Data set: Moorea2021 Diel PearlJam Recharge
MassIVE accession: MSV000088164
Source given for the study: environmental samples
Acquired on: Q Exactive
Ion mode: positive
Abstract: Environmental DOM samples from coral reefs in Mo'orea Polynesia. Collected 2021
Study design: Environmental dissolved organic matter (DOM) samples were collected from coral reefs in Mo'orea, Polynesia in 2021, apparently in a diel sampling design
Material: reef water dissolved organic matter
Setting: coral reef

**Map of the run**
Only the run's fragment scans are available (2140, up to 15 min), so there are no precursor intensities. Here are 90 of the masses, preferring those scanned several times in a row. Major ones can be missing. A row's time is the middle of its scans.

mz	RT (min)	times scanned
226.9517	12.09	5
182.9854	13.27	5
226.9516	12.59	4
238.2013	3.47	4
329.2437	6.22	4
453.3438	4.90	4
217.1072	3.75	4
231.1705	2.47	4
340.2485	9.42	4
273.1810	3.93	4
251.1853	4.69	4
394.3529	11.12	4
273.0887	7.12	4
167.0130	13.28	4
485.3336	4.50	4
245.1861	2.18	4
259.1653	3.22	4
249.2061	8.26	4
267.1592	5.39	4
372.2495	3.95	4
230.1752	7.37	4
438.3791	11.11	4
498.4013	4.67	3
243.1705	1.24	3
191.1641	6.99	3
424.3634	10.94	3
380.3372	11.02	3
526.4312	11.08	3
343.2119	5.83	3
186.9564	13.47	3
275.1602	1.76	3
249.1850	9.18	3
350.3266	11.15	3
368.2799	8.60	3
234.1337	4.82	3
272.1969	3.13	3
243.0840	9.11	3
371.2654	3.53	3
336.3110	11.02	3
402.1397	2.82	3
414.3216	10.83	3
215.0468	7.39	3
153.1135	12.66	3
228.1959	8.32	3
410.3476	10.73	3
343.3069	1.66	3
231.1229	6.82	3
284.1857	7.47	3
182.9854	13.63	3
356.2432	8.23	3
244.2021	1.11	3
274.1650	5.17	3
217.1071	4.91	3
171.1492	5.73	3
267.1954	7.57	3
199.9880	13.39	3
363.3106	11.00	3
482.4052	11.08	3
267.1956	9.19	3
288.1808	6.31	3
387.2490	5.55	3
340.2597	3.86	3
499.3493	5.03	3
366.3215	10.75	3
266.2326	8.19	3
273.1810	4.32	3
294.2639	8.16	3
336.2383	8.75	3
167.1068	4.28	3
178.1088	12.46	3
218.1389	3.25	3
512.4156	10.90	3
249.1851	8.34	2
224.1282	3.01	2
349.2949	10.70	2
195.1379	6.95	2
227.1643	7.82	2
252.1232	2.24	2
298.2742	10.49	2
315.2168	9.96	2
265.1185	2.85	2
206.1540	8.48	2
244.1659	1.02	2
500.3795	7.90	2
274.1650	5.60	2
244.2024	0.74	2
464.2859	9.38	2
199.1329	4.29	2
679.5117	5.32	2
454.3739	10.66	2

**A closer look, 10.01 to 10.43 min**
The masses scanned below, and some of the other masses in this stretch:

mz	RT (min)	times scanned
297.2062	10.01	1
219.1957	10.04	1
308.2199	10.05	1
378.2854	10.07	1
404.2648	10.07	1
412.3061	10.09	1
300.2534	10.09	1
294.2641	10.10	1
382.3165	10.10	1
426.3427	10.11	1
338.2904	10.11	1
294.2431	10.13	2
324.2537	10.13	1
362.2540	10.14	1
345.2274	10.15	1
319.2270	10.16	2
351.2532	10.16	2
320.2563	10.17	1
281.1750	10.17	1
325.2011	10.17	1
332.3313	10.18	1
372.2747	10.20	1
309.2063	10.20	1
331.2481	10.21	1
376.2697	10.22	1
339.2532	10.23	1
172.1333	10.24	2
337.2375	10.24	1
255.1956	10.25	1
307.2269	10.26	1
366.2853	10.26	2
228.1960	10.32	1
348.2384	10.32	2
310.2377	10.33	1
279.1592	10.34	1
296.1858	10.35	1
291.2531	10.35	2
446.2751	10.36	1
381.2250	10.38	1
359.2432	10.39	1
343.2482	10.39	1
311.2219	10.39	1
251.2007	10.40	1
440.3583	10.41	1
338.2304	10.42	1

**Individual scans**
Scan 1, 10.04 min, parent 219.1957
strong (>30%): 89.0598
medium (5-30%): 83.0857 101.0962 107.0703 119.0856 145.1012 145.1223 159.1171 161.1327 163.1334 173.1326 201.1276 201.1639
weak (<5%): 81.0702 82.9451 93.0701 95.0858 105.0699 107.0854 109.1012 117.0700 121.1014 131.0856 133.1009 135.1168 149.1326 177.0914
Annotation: Tentatively 1-[2-(2-butoxyethoxy)ethoxy]butane, CCCCOCCOCCOCCCC or a related isomer (C12H26O3, [M+H]+). Class: Organooxygen compounds.
Fragment ions:
  163.1334: C8H19O3+ (C4H8 lost)
  145.1223: C8H17O2+ (C4H10O lost)
  121.1014: C9H13+
  107.0854: C8H11+
  107.0703: C4H11O3+
  101.0962: C6H13O+
  83.0857: C6H11+

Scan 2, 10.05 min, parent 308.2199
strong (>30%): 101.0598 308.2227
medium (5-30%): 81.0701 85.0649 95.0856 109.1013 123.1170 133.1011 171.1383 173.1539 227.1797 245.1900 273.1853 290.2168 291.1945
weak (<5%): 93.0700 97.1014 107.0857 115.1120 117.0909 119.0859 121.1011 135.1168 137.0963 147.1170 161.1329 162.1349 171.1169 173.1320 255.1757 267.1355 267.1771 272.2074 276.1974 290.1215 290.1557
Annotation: Ion formula C16H31NNaO3+; adduct and structure open. Another ion of the same compound would help confirm this.
Fragment ions:
  308.2227: C16H31NNaO3+ precursor
  173.1539: C10H21O2+
  171.1383: C10H19O2+
  135.1168: C10H15+
  133.1011: C10H13+
  123.1170: C9H15+
  115.1120: C7H15O+
  109.1013: C8H13+
  107.0857: C8H11+
  101.0598: C5H9O2+
  95.0856: C7H11+
  93.0700: C7H9+
  85.0649: C5H9O+
  81.0701: C6H9+

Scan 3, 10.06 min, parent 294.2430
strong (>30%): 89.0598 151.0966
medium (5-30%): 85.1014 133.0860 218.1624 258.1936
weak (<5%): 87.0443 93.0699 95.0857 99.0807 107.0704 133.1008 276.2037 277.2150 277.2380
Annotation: Ion formula C18H32NO2+; adduct and structure open. A better scan would help confirm this. Some main peaks are unassigned, so the spectrum may be mixed.

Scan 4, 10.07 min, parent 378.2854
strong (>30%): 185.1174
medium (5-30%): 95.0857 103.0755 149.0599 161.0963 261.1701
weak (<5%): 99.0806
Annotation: Tentative composition C19H40NO6+.
Fragment ions:
  261.1701: C13H25O5+
  185.1174: C10H17O3+
  161.0963: C11H13O+
  149.0599: C9H9O2+
  103.0755: C5H11O2+
  95.0857: C7H11+

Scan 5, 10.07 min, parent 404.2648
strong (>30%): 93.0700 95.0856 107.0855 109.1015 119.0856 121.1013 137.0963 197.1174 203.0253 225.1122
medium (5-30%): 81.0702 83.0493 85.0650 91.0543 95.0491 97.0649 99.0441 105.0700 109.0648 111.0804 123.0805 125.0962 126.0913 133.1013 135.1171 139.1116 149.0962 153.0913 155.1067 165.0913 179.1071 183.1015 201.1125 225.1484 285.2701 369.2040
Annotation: C20H38NO7+; most likely C20H34O7 as [M+NH4]+. No structure assigned.
Fragment ions:
  225.1484: C13H21O3+
  201.1125: C10H17O4+
  197.1174: C11H17O3+
  183.1015: C10H15O3+
  179.1071: C11H15O2+
  165.0913: C10H13O2+
  155.1067: C9H15O2+
  153.0913: C9H13O2+
  149.0962: C10H13O+
  139.1116: C9H15O+
  137.0963: C9H13O+
  135.1171: C10H15+
  133.1013: C10H13+
  125.0962: C8H13O+
  123.0805: C8H11O+
  121.1013: C9H13+
  119.0856: C9H11+
  111.0804: C7H11O+
  109.1015: C8H13+
  109.0648: C7H9O+
  107.0855: C8H11+
  105.0700: C8H9+
  99.0441: C5H7O2+
  97.0649: C6H9O+
  95.0856: C7H11+
  95.0491: C6H7O+
  93.0700: C7H9+
  91.0543: C7H7+
  85.0650: C5H9O+
  83.0493: C5H7O+
  81.0702: C6H9+

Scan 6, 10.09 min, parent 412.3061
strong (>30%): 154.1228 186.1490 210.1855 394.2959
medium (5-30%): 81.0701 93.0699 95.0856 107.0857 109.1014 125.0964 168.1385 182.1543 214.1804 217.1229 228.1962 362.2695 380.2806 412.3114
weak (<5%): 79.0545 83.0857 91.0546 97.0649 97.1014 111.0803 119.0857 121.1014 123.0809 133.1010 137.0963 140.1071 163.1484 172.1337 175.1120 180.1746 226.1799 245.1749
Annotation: C23H42NO5+; most likely C23H41NO5 as [M+H]+. No structure assigned.
Fragment ions:
  394.2959: C23H40NO4+ (H2O lost)
  380.2806: C22H38NO4+ (CH4O lost)
  362.2695: C22H36NO3+
  228.1962: C13H26NO2+
  226.1799: C13H24NO2+
  217.1229: C14H17O2+
  214.1804: C12H24NO2+
  210.1855: C13H24NO+
  186.1490: C10H20NO2+
  182.1543: C11H20NO+
  172.1337: C9H18NO2+
  168.1385: C10H18NO+
  154.1228: C9H16NO+
  125.0964: C8H13O+
  121.1014: C9H13+
  119.0857: C9H11+
  109.1014: C8H13+
  107.0857: C8H11+
  97.1014: C7H13+
  95.0856: C7H11+
  93.0699: C7H9+
  81.0701: C6H9+

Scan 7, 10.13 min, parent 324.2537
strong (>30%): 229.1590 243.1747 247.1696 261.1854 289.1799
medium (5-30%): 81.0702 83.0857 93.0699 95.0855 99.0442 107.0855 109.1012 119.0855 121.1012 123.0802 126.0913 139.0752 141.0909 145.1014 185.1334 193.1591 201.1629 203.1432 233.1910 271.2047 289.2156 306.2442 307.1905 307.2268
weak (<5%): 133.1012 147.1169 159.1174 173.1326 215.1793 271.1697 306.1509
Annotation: C19H34NO3+; most likely C19H30O3 as [M+NH4]+. No structure assigned.
Structure candidates for C19H30O3 [M+NH4]+, most likely first:
  Oxandrolone, CC12COC(=O)CC1CCC1C2CCC2(C)C1CCC2(C)O (0.13)
  CC12CCC(=O)OC1CCC1C2CCC2(C)C1CCC2(C)O (0.09)
  something else (0.78)
Fragment ions:
  307.2268: C19H31O3+ (NH3 lost)
  289.2156: C19H29O2+ (H2O + NH3 lost)
  261.1854: C17H25O2+
  247.1696: C16H23O2+
  243.1747: C17H23O+
  233.1910: C16H25O+ (C3H9NO2 lost)
  229.1590: C16H21O+
  215.1793: C16H23+
  193.1591: C13H21O+
  173.1326: C13H17+
  159.1174: C12H15+
  147.1169: C11H15+
  145.1014: C11H13+
  141.0909: C8H13O2+
  139.0752: C8H11O2+
  133.1012: C10H13+
  123.0802: C8H11O+
  121.1012: C9H13+
  119.0855: C9H11+
  109.1012: C8H13+
  107.0855: C8H11+
  99.0442: C5H7O2+
  95.0855: C7H11+
  93.0699: C7H9+
  83.0857: C6H11+
  81.0702: C6H9+

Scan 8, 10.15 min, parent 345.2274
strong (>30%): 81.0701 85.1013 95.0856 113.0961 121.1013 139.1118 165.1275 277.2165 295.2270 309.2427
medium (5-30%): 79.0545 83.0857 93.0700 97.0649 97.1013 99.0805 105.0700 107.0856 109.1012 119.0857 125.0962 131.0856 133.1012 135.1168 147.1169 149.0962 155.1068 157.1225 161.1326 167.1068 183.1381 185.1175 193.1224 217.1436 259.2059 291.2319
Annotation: C18H33O6+; most likely C18H32O6 as [M+H]+. No structure assigned.
Fragment ions:
  217.1436: C11H21O4+
  185.1175: C10H17O3+
  183.1381: C11H19O2+
  167.1068: C10H15O2+
  165.1275: C11H17O+
  161.1326: C12H17+
  157.1225: C9H17O2+
  155.1068: C9H15O2+
  149.0962: C10H13O+
  147.1169: C11H15+
  139.1118: C9H15O+
  135.1168: C10H15+
  133.1012: C10H13+
  131.0856: C10H11+
  125.0962: C8H13O+
  121.1013: C9H13+
  119.0857: C9H11+
  113.0961: C7H13O+
  109.1012: C8H13+
  107.0856: C8H11+
  105.0700: C8H9+
  99.0805: C6H11O+
  97.1013: C7H13+
  97.0649: C6H9O+
  95.0856: C7H11+
  93.0700: C7H9+
  85.1013: C6H13+
  83.0857: C6H11+
  81.0701: C6H9+
  79.0545: C6H7+

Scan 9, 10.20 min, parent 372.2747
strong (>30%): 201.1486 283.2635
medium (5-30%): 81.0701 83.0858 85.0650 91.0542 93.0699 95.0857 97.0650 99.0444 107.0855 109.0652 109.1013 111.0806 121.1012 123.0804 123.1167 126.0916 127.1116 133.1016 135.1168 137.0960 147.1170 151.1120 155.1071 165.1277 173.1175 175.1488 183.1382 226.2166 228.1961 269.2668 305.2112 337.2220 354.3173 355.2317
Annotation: Ion formula C20H38NO5+; adduct and structure open.
Fragment ions:
  305.2112: C19H29O3+
  283.2635: C18H35O2+ (C2H3NO3 lost)
  228.1961: C13H26NO2+
  226.2166: C14H28NO+
  201.1486: C11H21O3+
  183.1382: C11H19O2+
  175.1488: C13H19+
  173.1175: C9H17O3+
  165.1277: C11H17O+
  155.1071: C9H15O2+
  151.1120: C10H15O+
  147.1170: C11H15+
  137.0960: C9H13O+
  135.1168: C10H15+
  133.1016: C10H13+
  127.1116: C8H15O+
  123.1167: C9H15+
  123.0804: C8H11O+
  121.1012: C9H13+
  111.0806: C7H11O+
  109.1013: C8H13+
  109.0652: C7H9O+
  107.0855: C8H11+
  99.0444: C5H7O2+
  97.0650: C6H9O+
  95.0857: C7H11+
  93.0699: C7H9+
  91.0542: C7H7+
  85.0650: C5H9O+
  83.0858: C6H11+
  81.0701: C6H9+

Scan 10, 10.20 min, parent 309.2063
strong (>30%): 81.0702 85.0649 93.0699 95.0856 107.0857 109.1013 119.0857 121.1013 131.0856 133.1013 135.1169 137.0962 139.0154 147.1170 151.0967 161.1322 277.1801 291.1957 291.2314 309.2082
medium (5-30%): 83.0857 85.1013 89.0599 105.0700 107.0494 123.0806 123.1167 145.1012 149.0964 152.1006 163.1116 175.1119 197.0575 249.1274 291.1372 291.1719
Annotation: Ion formula C18H29O4+; adduct and structure open.
Fragment ions:
  309.2082: C18H29O4+ precursor
  291.1957: C18H27O3+ (H2O lost)
  277.1801: C17H25O3+ (CH4O lost)
  175.1119: C12H15O+
  163.1116: C11H15O+
  161.1322: C12H17+
  151.0967: C6H15O4+
  149.0964: C10H13O+
  147.1170: C11H15+
  145.1012: C11H13+
  137.0962: C9H13O+
  135.1169: C10H15+
  133.1013: C10H13+
  131.0856: C10H11+
  123.1167: C9H15+
  123.0806: C8H11O+
  121.1013: C9H13+
  119.0857: C9H11+
  109.1013: C8H13+
  107.0857: C8H11+
  107.0494: C7H7O+
  105.0700: C8H9+
  95.0856: C7H11+
  93.0699: C7H9+
  85.1013: C6H13+
  85.0649: C5H9O+
  83.0857: C6H11+
  81.0702: C6H9+

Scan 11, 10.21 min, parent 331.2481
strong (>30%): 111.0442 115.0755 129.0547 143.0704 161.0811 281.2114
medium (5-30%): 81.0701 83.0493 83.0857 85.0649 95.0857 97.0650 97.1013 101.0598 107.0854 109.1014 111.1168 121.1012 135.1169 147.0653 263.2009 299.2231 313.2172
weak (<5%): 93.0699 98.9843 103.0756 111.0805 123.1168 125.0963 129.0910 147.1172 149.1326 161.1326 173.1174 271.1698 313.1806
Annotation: C18H35O5+; most likely C18H34O5 as [M+H]+. No structure assigned.
Fragment ions:
  281.2114: C17H29O3+
  263.2009: C17H27O2+
  173.1174: C9H17O3+
  161.0811: C7H13O4+
  149.1326: C11H17+
  147.0653: C6H11O4+
  143.0704: C7H11O3+
  135.1169: C10H15+
  129.0910: C7H13O2+
  129.0547: C6H9O3+
  125.0963: C8H13O+
  123.1168: C9H15+
  121.1012: C9H13+
  115.0755: C6H11O2+
  111.1168: C8H15+
  111.0805: C7H11O+
  111.0442: C6H7O2+
  109.1014: C8H13+
  107.0854: C8H11+
  101.0598: C5H9O2+
  97.1013: C7H13+
  97.0650: C6H9O+
  95.0857: C7H11+
  93.0699: C7H9+
  85.0649: C5H9O+
  83.0857: C6H11+
  83.0493: C5H7O+
  81.0701: C6H9+

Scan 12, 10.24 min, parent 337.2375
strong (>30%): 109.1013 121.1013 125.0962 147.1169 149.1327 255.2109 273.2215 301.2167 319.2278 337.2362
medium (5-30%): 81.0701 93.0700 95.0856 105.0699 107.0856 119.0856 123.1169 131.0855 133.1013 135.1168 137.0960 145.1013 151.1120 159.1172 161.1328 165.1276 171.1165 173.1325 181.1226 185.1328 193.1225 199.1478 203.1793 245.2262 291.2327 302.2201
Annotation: Ion formula C20H33O4+; adduct and structure open.
Fragment ions:
  337.2362: C20H33O4+ precursor
  319.2278: C20H31O3+ (H2O lost)
  301.2167: C20H29O2+ (2 H2O lost)
  291.2327: C19H31O2+ (CH2O2 lost)
  273.2215: C19H29O+ (CH2O2 + H2O lost)
  255.2109: C19H27+
  245.2262: C18H29+ (C2H4O4 lost)
  203.1793: C15H23+
  193.1225: C12H17O2+
  185.1328: C14H17+
  181.1226: C11H17O2+
  173.1325: C13H17+
  171.1165: C13H15+
  165.1276: C11H17O+
  161.1328: C12H17+
  159.1172: C12H15+
  151.1120: C10H15O+
  149.1327: C11H17+
  147.1169: C11H15+
  145.1013: C11H13+
  137.0960: C9H13O+
  135.1168: C10H15+
  133.1013: C10H13+
  131.0855: C10H11+
  125.0962: C8H13O+
  123.1169: C9H15+
  121.1013: C9H13+
  119.0856: C9H11+
  109.1013: C8H13+
  107.0856: C8H11+
  105.0699: C8H9+
  95.0856: C7H11+
  93.0700: C7H9+
  81.0701: C6H9+

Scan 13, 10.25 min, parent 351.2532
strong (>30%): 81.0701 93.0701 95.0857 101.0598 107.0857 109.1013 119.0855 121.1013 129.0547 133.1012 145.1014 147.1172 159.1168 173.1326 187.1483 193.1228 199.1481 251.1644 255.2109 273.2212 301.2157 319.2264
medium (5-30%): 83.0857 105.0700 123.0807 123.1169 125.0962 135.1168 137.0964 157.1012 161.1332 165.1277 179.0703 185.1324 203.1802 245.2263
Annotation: C21H35O4+; most likely C21H34O4 as [M+H]+. No structure assigned. Class: Prenol lipids.
Fragment ions:
  319.2264: C20H31O3+ (CH4O lost)
  301.2157: C20H29O2+
  273.2212: C19H29O+ (C2H6O3 lost)
  255.2109: C19H27+
  251.1644: C15H23O3+
  245.2263: C18H29+
  203.1802: C15H23+
  193.1228: C12H17O2+
  187.1483: C14H19+
  185.1324: C14H17+
  179.0703: C10H11O3+
  173.1326: C13H17+
  165.1277: C11H17O+
  161.1332: C12H17+
  159.1168: C12H15+
  157.1012: C12H13+
  147.1172: C11H15+
  145.1014: C11H13+
  137.0964: C9H13O+
  135.1168: C10H15+
  133.1012: C10H13+
  129.0547: C6H9O3+
  125.0962: C8H13O+
  123.1169: C9H15+
  123.0807: C8H11O+
  121.1013: C9H13+
  119.0855: C9H11+
  109.1013: C8H13+
  107.0857: C8H11+
  105.0700: C8H9+
  101.0598: C5H9O2+
  95.0857: C7H11+
  93.0701: C7H9+
  83.0857: C6H11+
  81.0701: C6H9+

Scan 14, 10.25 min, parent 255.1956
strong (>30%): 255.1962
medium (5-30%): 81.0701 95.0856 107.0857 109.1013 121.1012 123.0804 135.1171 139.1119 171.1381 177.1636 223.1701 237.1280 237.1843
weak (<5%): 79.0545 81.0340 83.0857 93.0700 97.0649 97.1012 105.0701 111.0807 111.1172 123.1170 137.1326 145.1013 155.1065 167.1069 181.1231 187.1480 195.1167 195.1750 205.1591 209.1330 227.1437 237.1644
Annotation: Ion formula C15H27O3+; adduct and structure open.
Fragment ions:
  255.1962: C15H27O3+ precursor
  237.1843: C15H25O2+ (H2O lost)
  223.1701: C14H23O2+ (CH4O lost)
  205.1591: C14H21O+
  195.1750: C13H23O+ (C2H4O2 lost)
  187.1480: C14H19+
  181.1231: C11H17O2+ (C4H10O lost)
  177.1636: C13H21+ (C2H6O3 lost)
  171.1381: C10H19O2+ (C5H8O lost)
  167.1069: C10H15O2+ (C5H12O lost)
  155.1065: C9H15O2+
  139.1119: C9H15O+
  137.1326: C10H17+
  135.1171: C10H15+
  123.1170: C9H15+
  123.0804: C8H11O+
  121.1012: C9H13+
  111.1172: C8H15+
  111.0807: C7H11O+
  109.1013: C8H13+
  107.0857: C8H11+
  105.0701: C8H9+
  97.1012: C7H13+
  97.0649: C6H9O+
  95.0856: C7H11+
  93.0700: C7H9+
  83.0857: C6H11+
  81.0701: C6H9+
  81.0340: C5H5O+
  79.0545: C6H7+

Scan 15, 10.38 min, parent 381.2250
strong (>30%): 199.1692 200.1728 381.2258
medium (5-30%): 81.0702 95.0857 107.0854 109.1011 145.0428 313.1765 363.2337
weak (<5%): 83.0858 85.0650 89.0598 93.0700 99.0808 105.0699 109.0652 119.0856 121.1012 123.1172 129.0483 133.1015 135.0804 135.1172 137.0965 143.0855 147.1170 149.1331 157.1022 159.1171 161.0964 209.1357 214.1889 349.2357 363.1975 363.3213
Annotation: Ion formula C19H34NaO6+; adduct and structure open. Another ion of the same compound would help confirm this.

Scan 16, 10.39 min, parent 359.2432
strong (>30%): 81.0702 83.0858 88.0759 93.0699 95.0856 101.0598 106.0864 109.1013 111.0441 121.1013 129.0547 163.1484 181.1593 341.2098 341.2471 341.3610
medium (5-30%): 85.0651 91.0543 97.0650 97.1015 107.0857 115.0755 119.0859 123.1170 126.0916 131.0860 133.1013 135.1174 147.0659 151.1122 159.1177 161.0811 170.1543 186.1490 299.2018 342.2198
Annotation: C19H35O6+; most likely C19H34O6 as [M+H]+. No structure assigned. Class: Fatty Acyls.
Fragment ions:
  181.1593: C12H21O+
  163.1484: C12H19+
  161.0811: C7H13O4+
  159.1177: C12H15+
  151.1122: C10H15O+
  147.0659: C6H11O4+
  135.1174: C10H15+
  133.1013: C10H13+
  131.0860: C10H11+
  129.0547: C6H9O3+
  123.1170: C9H15+
  121.1013: C9H13+
  119.0859: C9H11+
  115.0755: C6H11O2+
  111.0441: C6H7O2+
  109.1013: C8H13+
  107.0857: C8H11+
  101.0598: C5H9O2+
  97.1015: C7H13+
  97.0650: C6H9O+
  95.0856: C7H11+
  93.0699: C7H9+
  91.0543: C7H7+
  85.0651: C5H9O+
  83.0858: C6H11+
  81.0702: C6H9+

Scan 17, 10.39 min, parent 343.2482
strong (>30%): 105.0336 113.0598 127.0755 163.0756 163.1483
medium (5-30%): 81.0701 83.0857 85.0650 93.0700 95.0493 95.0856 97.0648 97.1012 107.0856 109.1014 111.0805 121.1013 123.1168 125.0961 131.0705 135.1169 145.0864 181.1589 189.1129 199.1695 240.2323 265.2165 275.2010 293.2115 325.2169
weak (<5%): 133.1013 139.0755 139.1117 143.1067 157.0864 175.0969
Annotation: Tentative composition C19H35O5+.
Fragment ions:
  293.2115: C18H29O3+
  275.2010: C18H27O2+
  265.2165: C17H29O2+ (C2H6O3 lost)
  199.1695: C12H23O2+
  189.1129: C9H17O4+
  181.1589: C12H21O+
  163.1483: C12H19+
  163.0756: C10H11O2+
  157.0864: C8H13O3+
  145.0864: C7H13O3+
  143.1067: C8H15O2+
  139.1117: C9H15O+
  139.0755: C8H11O2+
  135.1169: C10H15+
  133.1013: C10H13+
  131.0705: C6H11O3+
  127.0755: C7H11O2+
  125.0961: C8H13O+
  123.1168: C9H15+
  121.1013: C9H13+
  113.0598: C6H9O2+
  111.0805: C7H11O+
  109.1014: C8H13+
  107.0856: C8H11+
  105.0336: C7H5O+
  97.1012: C7H13+
  97.0648: C6H9O+
  95.0856: C7H11+
  95.0493: C6H7O+
  93.0700: C7H9+
  85.0650: C5H9O+
  83.0857: C6H11+
  81.0701: C6H9+

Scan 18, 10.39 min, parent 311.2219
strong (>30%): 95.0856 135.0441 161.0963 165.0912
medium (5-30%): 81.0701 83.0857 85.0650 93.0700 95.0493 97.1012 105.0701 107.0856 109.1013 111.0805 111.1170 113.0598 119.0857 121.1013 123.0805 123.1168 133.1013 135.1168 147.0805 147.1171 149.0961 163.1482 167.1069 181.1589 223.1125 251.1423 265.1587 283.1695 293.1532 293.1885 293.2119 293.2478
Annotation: Ion formula C18H31O4+; adduct and structure open.
Fragment ions:
  293.2119: C18H29O3+ (H2O lost)
  181.1589: C12H21O+
  167.1069: C10H15O2+
  165.0912: C10H13O2+
  163.1482: C12H19+
  161.0963: C11H13O+
  149.0961: C10H13O+
  147.1171: C11H15+
  147.0805: C10H11O+
  135.1168: C10H15+
  135.0441: C8H7O2+
  133.1013: C10H13+
  123.1168: C9H15+
  123.0805: C8H11O+
  121.1013: C9H13+
  119.0857: C9H11+
  113.0598: C6H9O2+
  111.1170: C8H15+
  111.0805: C7H11O+
  109.1013: C8H13+
  107.0856: C8H11+
  105.0701: C8H9+
  97.1012: C7H13+
  95.0856: C7H11+
  95.0493: C6H7O+
  93.0700: C7H9+
  85.0650: C5H9O+
  83.0857: C6H11+
  81.0701: C6H9+

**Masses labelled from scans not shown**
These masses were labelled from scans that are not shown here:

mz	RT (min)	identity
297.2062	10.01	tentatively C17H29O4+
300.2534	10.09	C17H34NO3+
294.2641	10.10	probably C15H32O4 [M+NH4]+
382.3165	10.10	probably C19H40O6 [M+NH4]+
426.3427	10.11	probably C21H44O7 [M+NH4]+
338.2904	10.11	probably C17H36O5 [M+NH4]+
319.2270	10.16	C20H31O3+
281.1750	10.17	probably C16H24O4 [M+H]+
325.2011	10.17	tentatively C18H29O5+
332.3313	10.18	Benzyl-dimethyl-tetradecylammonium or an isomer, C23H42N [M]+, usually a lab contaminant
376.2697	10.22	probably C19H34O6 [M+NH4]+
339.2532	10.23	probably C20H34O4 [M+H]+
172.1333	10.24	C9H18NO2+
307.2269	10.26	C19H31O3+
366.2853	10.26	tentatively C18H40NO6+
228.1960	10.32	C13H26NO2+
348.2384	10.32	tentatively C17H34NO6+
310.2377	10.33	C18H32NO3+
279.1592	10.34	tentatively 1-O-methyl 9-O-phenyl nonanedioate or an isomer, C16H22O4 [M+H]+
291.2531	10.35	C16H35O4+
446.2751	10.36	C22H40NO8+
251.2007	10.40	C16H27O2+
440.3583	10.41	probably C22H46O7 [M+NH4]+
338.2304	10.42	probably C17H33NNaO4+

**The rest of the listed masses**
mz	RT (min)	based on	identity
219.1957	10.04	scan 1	tentatively 1-[2-(2-butoxyethoxy)ethoxy]butane or an isomer, C12H26O3 [M+H]+, usually a lab contaminant
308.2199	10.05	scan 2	probably C16H31NNaO3+
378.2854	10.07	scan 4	tentatively C19H40NO6+
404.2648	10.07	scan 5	probably C20H34O7 [M+NH4]+
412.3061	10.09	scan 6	probably C23H41NO5 [M+H]+
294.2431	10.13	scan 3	probably C18H32NO2+ (the spectrum may be mixed)
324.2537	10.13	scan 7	probably C19H30O3 [M+NH4]+
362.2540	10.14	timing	probably [M+NH4]+ of the molecule that gives 345.2274 (C18H32O6)
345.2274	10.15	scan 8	probably C18H32O6 [M+H]+
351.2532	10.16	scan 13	probably C21H34O4 [M+H]+
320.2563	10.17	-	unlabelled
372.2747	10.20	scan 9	C20H38NO5+
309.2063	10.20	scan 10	C18H29O4+
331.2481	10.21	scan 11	probably C18H34O5 [M+H]+
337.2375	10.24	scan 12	C20H33O4+
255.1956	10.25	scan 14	C15H27O3+
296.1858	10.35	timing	probably [M+NH4]+ of the molecule that gives 279.1592 (tentatively 1-O-methyl 9-O-phenyl nonanedioate or an isomer)
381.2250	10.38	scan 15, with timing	probably [M+Na]+ of the molecule that gives 359.2432 (C19H34O6)
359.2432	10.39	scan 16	probably C19H34O6 [M+H]+
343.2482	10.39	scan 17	tentatively C19H35O5+
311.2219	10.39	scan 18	C18H31O4+

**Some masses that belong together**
- At 10.15 min, 2 masses probably come from one molecule, C18H32O6: 345.2274 [M+H]+ and 362.2540 [M+NH4]+.
- At 10.34 min, 2 masses probably come from one molecule, tentatively 1-O-methyl 9-O-phenyl nonanedioate or an isomer (C16H22O4): 279.1592 [M+H]+ and 296.1858 [M+NH4]+.
- At 10.39 min, 2 masses probably come from one molecule, C19H34O6: 359.2432 [M+H]+ and 381.2250 [M+Na]+.